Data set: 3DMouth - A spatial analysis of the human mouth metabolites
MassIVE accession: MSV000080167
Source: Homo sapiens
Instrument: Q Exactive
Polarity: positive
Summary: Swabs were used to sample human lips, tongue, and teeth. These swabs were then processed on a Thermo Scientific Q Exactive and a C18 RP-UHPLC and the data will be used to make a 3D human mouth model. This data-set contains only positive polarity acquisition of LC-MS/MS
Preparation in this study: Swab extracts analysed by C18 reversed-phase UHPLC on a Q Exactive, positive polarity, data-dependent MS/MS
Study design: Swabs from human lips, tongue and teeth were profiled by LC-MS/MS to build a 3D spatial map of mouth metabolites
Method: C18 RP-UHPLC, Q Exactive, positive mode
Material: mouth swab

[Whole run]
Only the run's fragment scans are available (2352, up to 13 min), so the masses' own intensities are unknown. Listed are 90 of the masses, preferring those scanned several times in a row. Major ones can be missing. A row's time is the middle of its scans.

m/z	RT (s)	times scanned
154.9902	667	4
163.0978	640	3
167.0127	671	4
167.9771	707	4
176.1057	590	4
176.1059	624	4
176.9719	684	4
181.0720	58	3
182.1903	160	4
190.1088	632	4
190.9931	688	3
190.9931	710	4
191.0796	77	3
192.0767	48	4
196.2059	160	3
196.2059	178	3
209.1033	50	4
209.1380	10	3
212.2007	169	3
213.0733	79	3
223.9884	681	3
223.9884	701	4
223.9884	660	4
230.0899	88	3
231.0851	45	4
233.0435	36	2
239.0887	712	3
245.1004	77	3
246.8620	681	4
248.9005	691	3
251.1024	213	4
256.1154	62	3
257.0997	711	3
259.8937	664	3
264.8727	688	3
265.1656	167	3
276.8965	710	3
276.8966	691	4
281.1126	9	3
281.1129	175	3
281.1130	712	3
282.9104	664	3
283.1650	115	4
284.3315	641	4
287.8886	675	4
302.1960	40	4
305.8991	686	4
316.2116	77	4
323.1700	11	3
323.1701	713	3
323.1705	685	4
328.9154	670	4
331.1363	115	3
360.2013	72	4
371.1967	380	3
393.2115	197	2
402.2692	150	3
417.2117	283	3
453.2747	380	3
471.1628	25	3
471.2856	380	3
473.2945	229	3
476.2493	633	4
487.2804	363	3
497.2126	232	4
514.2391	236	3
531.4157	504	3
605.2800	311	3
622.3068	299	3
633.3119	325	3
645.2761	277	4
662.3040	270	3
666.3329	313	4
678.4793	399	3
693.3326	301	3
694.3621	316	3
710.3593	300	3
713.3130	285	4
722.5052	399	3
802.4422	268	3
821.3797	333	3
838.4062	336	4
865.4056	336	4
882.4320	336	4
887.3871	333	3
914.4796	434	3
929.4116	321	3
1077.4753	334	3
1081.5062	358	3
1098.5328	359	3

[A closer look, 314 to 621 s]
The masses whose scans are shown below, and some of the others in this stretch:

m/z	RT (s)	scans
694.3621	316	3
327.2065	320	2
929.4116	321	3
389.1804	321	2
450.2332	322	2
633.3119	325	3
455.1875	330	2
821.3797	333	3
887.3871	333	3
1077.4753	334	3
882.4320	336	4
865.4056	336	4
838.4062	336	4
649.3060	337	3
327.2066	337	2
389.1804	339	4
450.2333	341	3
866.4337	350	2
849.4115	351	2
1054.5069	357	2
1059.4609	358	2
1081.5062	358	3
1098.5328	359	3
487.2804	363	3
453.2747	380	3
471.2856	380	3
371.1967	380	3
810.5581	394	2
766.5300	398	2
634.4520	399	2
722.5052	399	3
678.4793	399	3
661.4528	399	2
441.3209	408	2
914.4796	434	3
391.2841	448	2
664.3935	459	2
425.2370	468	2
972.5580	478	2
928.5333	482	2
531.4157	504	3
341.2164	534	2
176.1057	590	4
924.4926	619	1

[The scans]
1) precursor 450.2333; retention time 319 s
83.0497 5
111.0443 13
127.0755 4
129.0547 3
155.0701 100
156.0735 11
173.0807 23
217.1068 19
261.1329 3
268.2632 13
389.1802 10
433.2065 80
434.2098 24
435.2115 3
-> Likely 1,4,7,14,17,20-hexaoxacyclohexacosane-8,13,21,26-tetrone, O=C1CCCCC(=O)OCCOCCOC(=O)CCCCC(=O)OCCOCCO1 (C20H32O10, [M+NH4]+). Confidence 0.74. Likely class: Carboxylic acids and derivatives.
Peaks: m/z 83.0497 C5H7O+ | m/z 111.0443 C6H7O2+ | m/z 173.0807 C8H13O4+ | m/z 217.1068 C10H17O5+ | m/z 389.1802 C18H29O9+ (loss of C2H7NO) | m/z 433.2065 C20H33O10+ (loss of NH3)
Chance of each structure for C20H32O10 [M+NH4]+: 1,4,7,14,17,20-hexaoxacyclohexacosane-8,13,21,26-tetrone, O=C1CCCCC(=O)OCCOCCOC(=O)CCCCC(=O)OCCOCCO1 (0.74) | something else (0.26)

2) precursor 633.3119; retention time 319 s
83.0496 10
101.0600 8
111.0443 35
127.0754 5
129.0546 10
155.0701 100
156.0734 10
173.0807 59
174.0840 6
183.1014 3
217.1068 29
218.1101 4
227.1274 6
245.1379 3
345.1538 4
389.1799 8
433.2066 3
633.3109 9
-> Tentative composition C30H49O14+. Confidence 0.69.
Peaks: m/z 83.0496 C5H7O+ | m/z 101.0600 C5H9O2+ | m/z 111.0443 C6H7O2+ | m/z 127.0754 C7H11O2+ | m/z 129.0546 C6H9O3+ | m/z 173.0807 C8H13O4+ | m/z 217.1068 C10H17O5+ | m/z 227.1274 C12H19O4+ | m/z 345.1538 C16H25O8+ | m/z 389.1799 C18H29O9+ | m/z 633.3109 C30H49O14+ precursor

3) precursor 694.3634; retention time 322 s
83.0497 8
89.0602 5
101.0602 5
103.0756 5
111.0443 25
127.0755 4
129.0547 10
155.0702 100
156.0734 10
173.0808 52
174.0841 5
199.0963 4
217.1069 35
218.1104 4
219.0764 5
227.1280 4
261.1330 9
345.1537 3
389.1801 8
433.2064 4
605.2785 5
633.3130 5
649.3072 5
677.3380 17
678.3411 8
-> Tentative composition C32H56NO15+. Confidence 0.53.
Peaks: m/z 83.0497 C5H7O+ | m/z 89.0602 C4H9O2+ | m/z 101.0602 C5H9O2+ | m/z 103.0756 C5H11O2+ | m/z 111.0443 C6H7O2+ | m/z 129.0547 C6H9O3+ | m/z 173.0808 C8H13O4+ | m/z 217.1069 C10H17O5+ | m/z 261.1330 C12H21O6+ | m/z 389.1801 C18H29O9+ | m/z 433.2064 C20H33O10+ | m/z 605.2785 C28H45O14+ (loss of C4H11NO) | m/z 633.3130 C30H49O14+ (loss of C2H7NO) | m/z 649.3072 C30H49O15+ (loss of C2H7N) | m/z 677.3380 C32H53O15+ (loss of NH3)

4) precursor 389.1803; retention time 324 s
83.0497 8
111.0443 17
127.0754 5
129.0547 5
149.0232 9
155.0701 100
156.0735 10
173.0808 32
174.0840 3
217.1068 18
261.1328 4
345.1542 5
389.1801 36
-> [M+H]+ of C18H28O9; best candidate, uncertain: 1,4,7,14,17-pentaoxacyclotricosane-8,13,18,23-tetrone, O=C1CCCCC(=O)OCCOC(=O)CCCCC(=O)OCCOCCO1. Confidence 0.65.
Peaks: m/z 83.0497 C5H7O+ | m/z 111.0443 C6H7O2+ | m/z 127.0754 C7H11O2+ | m/z 129.0547 C6H9O3+ | m/z 149.0232 C8H5O3+ | m/z 173.0808 C8H13O4+ | m/z 217.1068 C10H17O5+ | m/z 345.1542 C16H25O8+ (loss of C2H4O) | m/z 389.1801 C18H29O9+ precursor
Chance of each structure for C18H28O9 [M+H]+: 1,4,7,14,17-pentaoxacyclotricosane-8,13,18,23-tetrone, O=C1CCCCC(=O)OCCOC(=O)CCCCC(=O)OCCOCCO1 (0.65) | something else (0.35)

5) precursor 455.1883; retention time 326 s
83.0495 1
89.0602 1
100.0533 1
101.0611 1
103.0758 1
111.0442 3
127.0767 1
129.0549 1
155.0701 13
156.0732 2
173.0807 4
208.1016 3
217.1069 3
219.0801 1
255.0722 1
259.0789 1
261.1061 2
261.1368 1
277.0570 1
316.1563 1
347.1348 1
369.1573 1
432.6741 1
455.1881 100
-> [2M+Na]+ of C10H16O5; best candidate, uncertain: Lactone G (AA-DEG), O=C1CCCCC(=O)OCCOCCO1. Another ion of the same compound would help confirm this. Confidence 0.57.
Peaks: m/z 83.0495 C5H7O+ | m/z 89.0602 C4H9O2+ | m/z 101.0611 C5H9O2+ | m/z 103.0758 C5H11O2+ | m/z 111.0442 C6H7O2+ | m/z 127.0767 C7H11O2+ | m/z 129.0549 C6H9O3+ | m/z 255.0722 C8H15O9+ | m/z 259.0789 C9H16NaO7+ | m/z 261.1368 C12H21O6+ | m/z 277.0570 C10H13O9+ | m/z 455.1881 C20H32NaO10+ precursor

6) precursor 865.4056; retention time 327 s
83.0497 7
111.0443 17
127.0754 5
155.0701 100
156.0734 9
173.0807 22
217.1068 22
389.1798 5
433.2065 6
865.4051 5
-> Tentative composition C40H65O20+. Confidence 0.81.
Peaks: m/z 83.0497 C5H7O+ | m/z 111.0443 C6H7O2+ | m/z 127.0754 C7H11O2+ | m/z 173.0807 C8H13O4+ | m/z 217.1068 C10H17O5+ | m/z 865.4051 C40H65O20+ precursor

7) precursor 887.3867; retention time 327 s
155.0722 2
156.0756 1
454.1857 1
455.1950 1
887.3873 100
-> Tentative composition C40H64NaO20+. This scan alone may not settle the call. Confidence 0.70.

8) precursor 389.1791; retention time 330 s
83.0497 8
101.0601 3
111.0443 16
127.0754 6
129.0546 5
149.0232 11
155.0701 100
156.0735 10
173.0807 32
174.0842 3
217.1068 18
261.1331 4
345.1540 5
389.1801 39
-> [M+H]+ of C18H28O9; best candidate, uncertain: 1,4,7,14,17-pentaoxacyclotricosane-8,13,18,23-tetrone, O=C1CCCCC(=O)OCCOC(=O)CCCCC(=O)OCCOCCO1. Confidence 0.65.
Peaks: m/z 83.0497 C5H7O+ | m/z 111.0443 C6H7O2+ | m/z 127.0754 C7H11O2+ | m/z 129.0546 C6H9O3+ | m/z 149.0232 C8H5O3+ | m/z 173.0807 C8H13O4+ | m/z 217.1068 C10H17O5+ | m/z 261.1331 C12H21O6+ | m/z 345.1540 C16H25O8+ (loss of C2H4O) | m/z 389.1801 C18H29O9+ precursor
Chance of each structure for C18H28O9 [M+H]+: 1,4,7,14,17-pentaoxacyclotricosane-8,13,18,23-tetrone, O=C1CCCCC(=O)OCCOC(=O)CCCCC(=O)OCCOCCO1 (0.65) | something else (0.35)

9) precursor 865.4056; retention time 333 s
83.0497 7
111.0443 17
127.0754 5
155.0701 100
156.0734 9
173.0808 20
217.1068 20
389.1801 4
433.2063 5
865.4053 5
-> Tentative composition C40H65O20+. Confidence 0.81.
Peaks: m/z 83.0497 C5H7O+ | m/z 111.0443 C6H7O2+ | m/z 127.0754 C7H11O2+ | m/z 173.0808 C8H13O4+ | m/z 217.1068 C10H17O5+ | m/z 865.4053 C40H65O20+ precursor

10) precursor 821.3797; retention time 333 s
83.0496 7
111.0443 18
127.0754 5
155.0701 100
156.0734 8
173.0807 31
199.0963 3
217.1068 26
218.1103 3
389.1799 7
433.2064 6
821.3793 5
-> Tentative composition C38H61O19+. Confidence 0.58.
Peaks: m/z 83.0496 C5H7O+ | m/z 111.0443 C6H7O2+ | m/z 127.0754 C7H11O2+ | m/z 173.0807 C8H13O4+ | m/z 217.1068 C10H17O5+ | m/z 821.3793 C38H61O19+ precursor
Chance of each structure for C38H60O19 [M+H]+: O=C1CCCCC(=O)OCCOCCOC(=O)CCCCC(=O)OCCOC(=O)CCCCC(=O)OCCOCCOC(=O)CCCCC(=O)OCCOCCO1 (in silico) (0.18) | something else (0.82)

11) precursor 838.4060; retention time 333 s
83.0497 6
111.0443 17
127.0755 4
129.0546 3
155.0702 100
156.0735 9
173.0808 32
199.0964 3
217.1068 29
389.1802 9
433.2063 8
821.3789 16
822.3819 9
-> C38H64NO19+; most likely C38H60O19 as [M+NH4]+. No structure assigned. Confidence 0.89.
Peaks: m/z 83.0497 C5H7O+ | m/z 111.0443 C6H7O2+ | m/z 173.0808 C8H13O4+ | m/z 217.1068 C10H17O5+ | m/z 389.1802 C18H29O9+ | m/z 821.3789 C38H61O19+ (loss of NH3) | m/z 822.3819 C37H60NO19+ (loss of CH4)

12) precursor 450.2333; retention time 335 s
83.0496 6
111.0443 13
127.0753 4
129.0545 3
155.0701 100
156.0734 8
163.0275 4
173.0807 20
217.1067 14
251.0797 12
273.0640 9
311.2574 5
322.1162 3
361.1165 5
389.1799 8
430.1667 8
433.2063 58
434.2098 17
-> Likely 1,4,7,14,17,20-hexaoxacyclohexacosane-8,13,21,26-tetrone, O=C1CCCCC(=O)OCCOCCOC(=O)CCCCC(=O)OCCOCCO1 (C20H32O10, [M+NH4]+). Confidence 0.72. Likely class: Carboxylic acids and derivatives.
Peaks: m/z 83.0496 C5H7O+ | m/z 111.0443 C6H7O2+ | m/z 127.0753 C7H11O2+ | m/z 173.0807 C8H13O4+ | m/z 217.1067 C10H17O5+ | m/z 389.1799 C18H29O9+ (loss of C2H7NO) | m/z 433.2063 C20H33O10+ (loss of NH3)
Chance of each structure for C20H32O10 [M+NH4]+: 1,4,7,14,17,20-hexaoxacyclohexacosane-8,13,21,26-tetrone, O=C1CCCCC(=O)OCCOCCOC(=O)CCCCC(=O)OCCOCCO1 (0.72) | something else (0.28)

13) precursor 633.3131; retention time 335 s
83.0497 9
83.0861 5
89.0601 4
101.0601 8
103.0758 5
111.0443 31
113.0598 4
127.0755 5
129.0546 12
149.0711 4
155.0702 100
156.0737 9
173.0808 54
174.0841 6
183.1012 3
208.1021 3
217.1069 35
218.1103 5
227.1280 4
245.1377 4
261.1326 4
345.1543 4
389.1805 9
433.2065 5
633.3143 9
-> Tentative composition C30H49O14+. Confidence 0.69.
Peaks: m/z 83.0497 C5H7O+ | m/z 83.0861 C6H11+ | m/z 101.0601 C5H9O2+ | m/z 103.0758 C5H11O2+ | m/z 111.0443 C6H7O2+ | m/z 127.0755 C7H11O2+ | m/z 129.0546 C6H9O3+ | m/z 173.0808 C8H13O4+ | m/z 217.1069 C10H17O5+ | m/z 345.1543 C16H25O8+ | m/z 389.1805 C18H29O9+ | m/z 433.2065 C20H33O10+ | m/z 633.3143 C30H49O14+ precursor

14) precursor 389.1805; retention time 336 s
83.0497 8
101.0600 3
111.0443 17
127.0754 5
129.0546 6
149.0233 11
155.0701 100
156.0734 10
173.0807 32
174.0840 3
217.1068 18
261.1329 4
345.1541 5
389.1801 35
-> [M+H]+ of C18H28O9; best candidate, uncertain: 1,4,7,14,17-pentaoxacyclotricosane-8,13,18,23-tetrone, O=C1CCCCC(=O)OCCOC(=O)CCCCC(=O)OCCOCCO1. Confidence 0.65.
Peaks: m/z 83.0497 C5H7O+ | m/z 111.0443 C6H7O2+ | m/z 127.0754 C7H11O2+ | m/z 129.0546 C6H9O3+ | m/z 149.0233 C8H5O3+ | m/z 173.0807 C8H13O4+ | m/z 217.1068 C10H17O5+ | m/z 345.1541 C16H25O8+ (loss of C2H4O) | m/z 389.1801 C18H29O9+ precursor
Chance of each structure for C18H28O9 [M+H]+: 1,4,7,14,17-pentaoxacyclotricosane-8,13,18,23-tetrone, O=C1CCCCC(=O)OCCOC(=O)CCCCC(=O)OCCOCCO1 (0.65) | something else (0.35)

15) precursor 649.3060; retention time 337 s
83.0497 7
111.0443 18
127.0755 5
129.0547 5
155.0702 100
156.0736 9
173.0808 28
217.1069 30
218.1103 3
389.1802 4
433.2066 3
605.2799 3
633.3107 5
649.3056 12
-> Tentative composition C30H49O15+. Confidence 0.66.
Peaks: m/z 83.0497 C5H7O+ | m/z 111.0443 C6H7O2+ | m/z 127.0755 C7H11O2+ | m/z 129.0547 C6H9O3+ | m/z 173.0808 C8H13O4+ | m/z 217.1069 C10H17O5+ | m/z 389.1802 C18H29O9+ | m/z 649.3056 C30H49O15+ precursor
Chance of each structure for C30H48O15 [M+H]+: O=C1CCCCC(=O)OCCOCCOC(=O)CCCCC(=O)OCCOCCOC(=O)CCCCC(=O)OCCOCCO1 (in silico) (0.22) | something else (0.78)

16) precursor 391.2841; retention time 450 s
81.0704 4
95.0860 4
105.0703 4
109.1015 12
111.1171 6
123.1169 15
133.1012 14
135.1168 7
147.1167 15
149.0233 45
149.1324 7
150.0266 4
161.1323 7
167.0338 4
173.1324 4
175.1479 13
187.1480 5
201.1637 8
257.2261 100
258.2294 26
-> [M+H]+ of C24H38O4; a weak lead is CC(C)C1=CC2=CCC3C(C)(C(=O)OCCOCCO)CCCC3(C)C2CC1 or something close to it. Confidence 0.51. Likely class: Prenol lipids.
Peaks: m/z 81.0704 C6H9+ | m/z 95.0860 C7H11+ | m/z 109.1015 C8H13+ | m/z 111.1171 C8H15+ | m/z 123.1169 C9H15+ | m/z 135.1168 C10H15+ | m/z 147.1167 C11H15+ | m/z 149.0233 C8H5O3+ | m/z 149.1324 C11H17+ | m/z 161.1323 C12H17+ | m/z 167.0338 C8H7O4+ | m/z 173.1324 C13H17+ | m/z 175.1479 C13H19+ | m/z 187.1480 C14H19+ | m/z 201.1637 C15H21+ | m/z 257.2261 C19H29+
Chance of each structure for C24H38O4 [M+H]+: CC(C)C1=CC2=CCC3C(C)(C(=O)OCCOCCO)CCCC3(C)C2CC1 (0.18) | something else (0.82)

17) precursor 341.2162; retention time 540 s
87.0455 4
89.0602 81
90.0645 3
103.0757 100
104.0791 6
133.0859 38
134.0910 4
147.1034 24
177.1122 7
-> [M+H]+ of C15H32O8; a weak lead is COCCOCCOCCOCCOCCOCCOCCO or something close to it. Confidence 0.52. Likely class: Organooxygen compounds.
Peaks: m/z 89.0602 C4H9O2+ | m/z 103.0757 C5H11O2+ | m/z 147.1034 C7H15O3+ | m/z 177.1122 C8H17O4+
Chance of each structure for C15H32O8 [M+H]+: COCCOCCOCCOCCOCCOCCOCCO (0.41) | something else (0.59)

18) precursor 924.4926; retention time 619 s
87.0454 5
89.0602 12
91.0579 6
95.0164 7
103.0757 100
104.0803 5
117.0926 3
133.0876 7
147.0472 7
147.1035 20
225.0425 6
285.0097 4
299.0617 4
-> Small ions: 89.0602 C4H9O2+, 87.0454 C4H7O2+.

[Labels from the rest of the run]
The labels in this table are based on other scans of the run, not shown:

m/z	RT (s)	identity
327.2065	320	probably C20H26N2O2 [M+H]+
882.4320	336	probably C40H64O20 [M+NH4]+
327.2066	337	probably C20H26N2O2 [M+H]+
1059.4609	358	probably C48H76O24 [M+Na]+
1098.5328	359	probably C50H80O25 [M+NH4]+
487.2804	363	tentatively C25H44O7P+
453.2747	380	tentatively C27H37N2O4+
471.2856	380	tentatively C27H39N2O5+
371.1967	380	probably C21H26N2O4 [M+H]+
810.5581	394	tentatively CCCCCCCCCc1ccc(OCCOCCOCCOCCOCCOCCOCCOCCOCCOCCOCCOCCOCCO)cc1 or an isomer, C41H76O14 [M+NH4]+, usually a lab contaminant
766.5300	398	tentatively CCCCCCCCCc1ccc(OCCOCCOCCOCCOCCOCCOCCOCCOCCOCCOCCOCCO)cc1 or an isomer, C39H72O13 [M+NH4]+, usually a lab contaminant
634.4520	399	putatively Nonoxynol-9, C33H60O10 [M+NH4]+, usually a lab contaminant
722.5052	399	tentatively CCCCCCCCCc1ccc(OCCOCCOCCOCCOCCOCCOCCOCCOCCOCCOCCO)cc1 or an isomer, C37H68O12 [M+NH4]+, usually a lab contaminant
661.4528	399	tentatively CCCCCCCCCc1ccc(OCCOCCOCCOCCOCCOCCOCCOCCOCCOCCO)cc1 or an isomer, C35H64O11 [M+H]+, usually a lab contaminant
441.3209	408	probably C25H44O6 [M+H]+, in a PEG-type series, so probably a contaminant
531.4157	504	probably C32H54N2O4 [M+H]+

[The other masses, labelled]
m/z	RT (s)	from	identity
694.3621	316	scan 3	tentatively C32H56NO15+
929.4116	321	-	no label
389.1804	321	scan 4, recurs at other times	tentatively 1,4,7,14,17-pentaoxacyclotricosane-8,13,18,23-tetrone, C18H28O9 [M+H]+, usually a lab contaminant (perhaps background, or a peak's tail)
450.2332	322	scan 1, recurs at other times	likely 1,4,7,14,17,20-hexaoxacyclohexacosane-8,13,21,26-tetrone, C20H32O10 [M+NH4]+, usually a lab contaminant (perhaps background, or a peak's tail)
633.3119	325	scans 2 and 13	tentatively C30H49O14+
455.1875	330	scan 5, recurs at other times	tentatively Lactone G (AA-DEG), C10H16O5 [2M+Na]+, usually a lab contaminant (perhaps background, or a peak's tail)
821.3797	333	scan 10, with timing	probably [M+H]+ of the molecule that gives 838.4062 (C38H60O19)
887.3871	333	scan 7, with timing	probably [M+Na]+ of the molecule that gives 882.4320 (C40H64O20)
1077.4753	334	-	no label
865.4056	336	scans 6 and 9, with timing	probably [M+H]+ of the molecule that gives 882.4320 (C40H64O20)
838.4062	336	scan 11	probably C38H60O19 [M+NH4]+
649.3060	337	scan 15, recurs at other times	tentatively C30H49O15+ (perhaps background, or a peak's tail)
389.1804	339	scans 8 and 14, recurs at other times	tentatively 1,4,7,14,17-pentaoxacyclotricosane-8,13,18,23-tetrone, C18H28O9 [M+H]+, usually a lab contaminant (perhaps background, or a peak's tail)
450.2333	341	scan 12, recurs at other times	likely 1,4,7,14,17,20-hexaoxacyclohexacosane-8,13,21,26-tetrone, C20H32O10 [M+NH4]+, usually a lab contaminant (perhaps background, or a peak's tail)
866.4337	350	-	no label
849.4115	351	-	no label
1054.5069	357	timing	probably [M+NH4]+ of the molecule that gives 1059.4609 (C48H76O24)
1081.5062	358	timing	probably [M+H]+ of the molecule that gives 1098.5328 (C50H80O25)
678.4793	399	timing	probably [M+NH4]+ of the molecule that gives 661.4528 (C35H64O11), usually a lab contaminant
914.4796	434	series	likely an ethoxylated polymer, one of a series with steps of C2H4O
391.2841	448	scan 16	tentatively CC(C)C1=CC2=CCC3C(C)(C(=O)OCCOCCO)CCCC3(C)C2CC1 or an isomer, C24H38O4 [M+H]+
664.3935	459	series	likely an ethoxylated polymer, one of a series with steps of C2H4O
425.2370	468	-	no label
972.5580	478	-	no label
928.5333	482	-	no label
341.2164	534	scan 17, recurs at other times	tentatively COCCOCCOCCOCCOCCOCCOCCO or an isomer, C15H32O8 [M+H]+, usually a lab contaminant (perhaps background, or a peak's tail)
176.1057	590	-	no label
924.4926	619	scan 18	no label

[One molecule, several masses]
- At 336 s, 3 masses probably come from one molecule, C40H64O20: 882.4320 [M+NH4]+, 865.4056 [M+H]+ and 887.3871 [M+Na]+.
- At 336 s, 2 masses probably come from one molecule, C38H60O19: 838.4062 [M+NH4]+ and 821.3797 [M+H]+.
- At 358 s, 2 masses probably come from one molecule, C48H76O24: 1059.4609 [M+Na]+ and 1054.5069 [M+NH4]+.
- At 359 s, 2 masses probably come from one molecule, C50H80O25: 1098.5328 [M+NH4]+ and 1081.5062 [M+H]+.
- At 399 s, 2 masses probably come from one molecule, tentatively CCCCCCCCCc1ccc(OCCOCCOCCOCCOCCOCCOCCOCCOCCOCCO)cc1 or an isomer (C35H64O11), usually a lab contaminant: 661.4528 [M+H]+ and 678.4793 [M+NH4]+.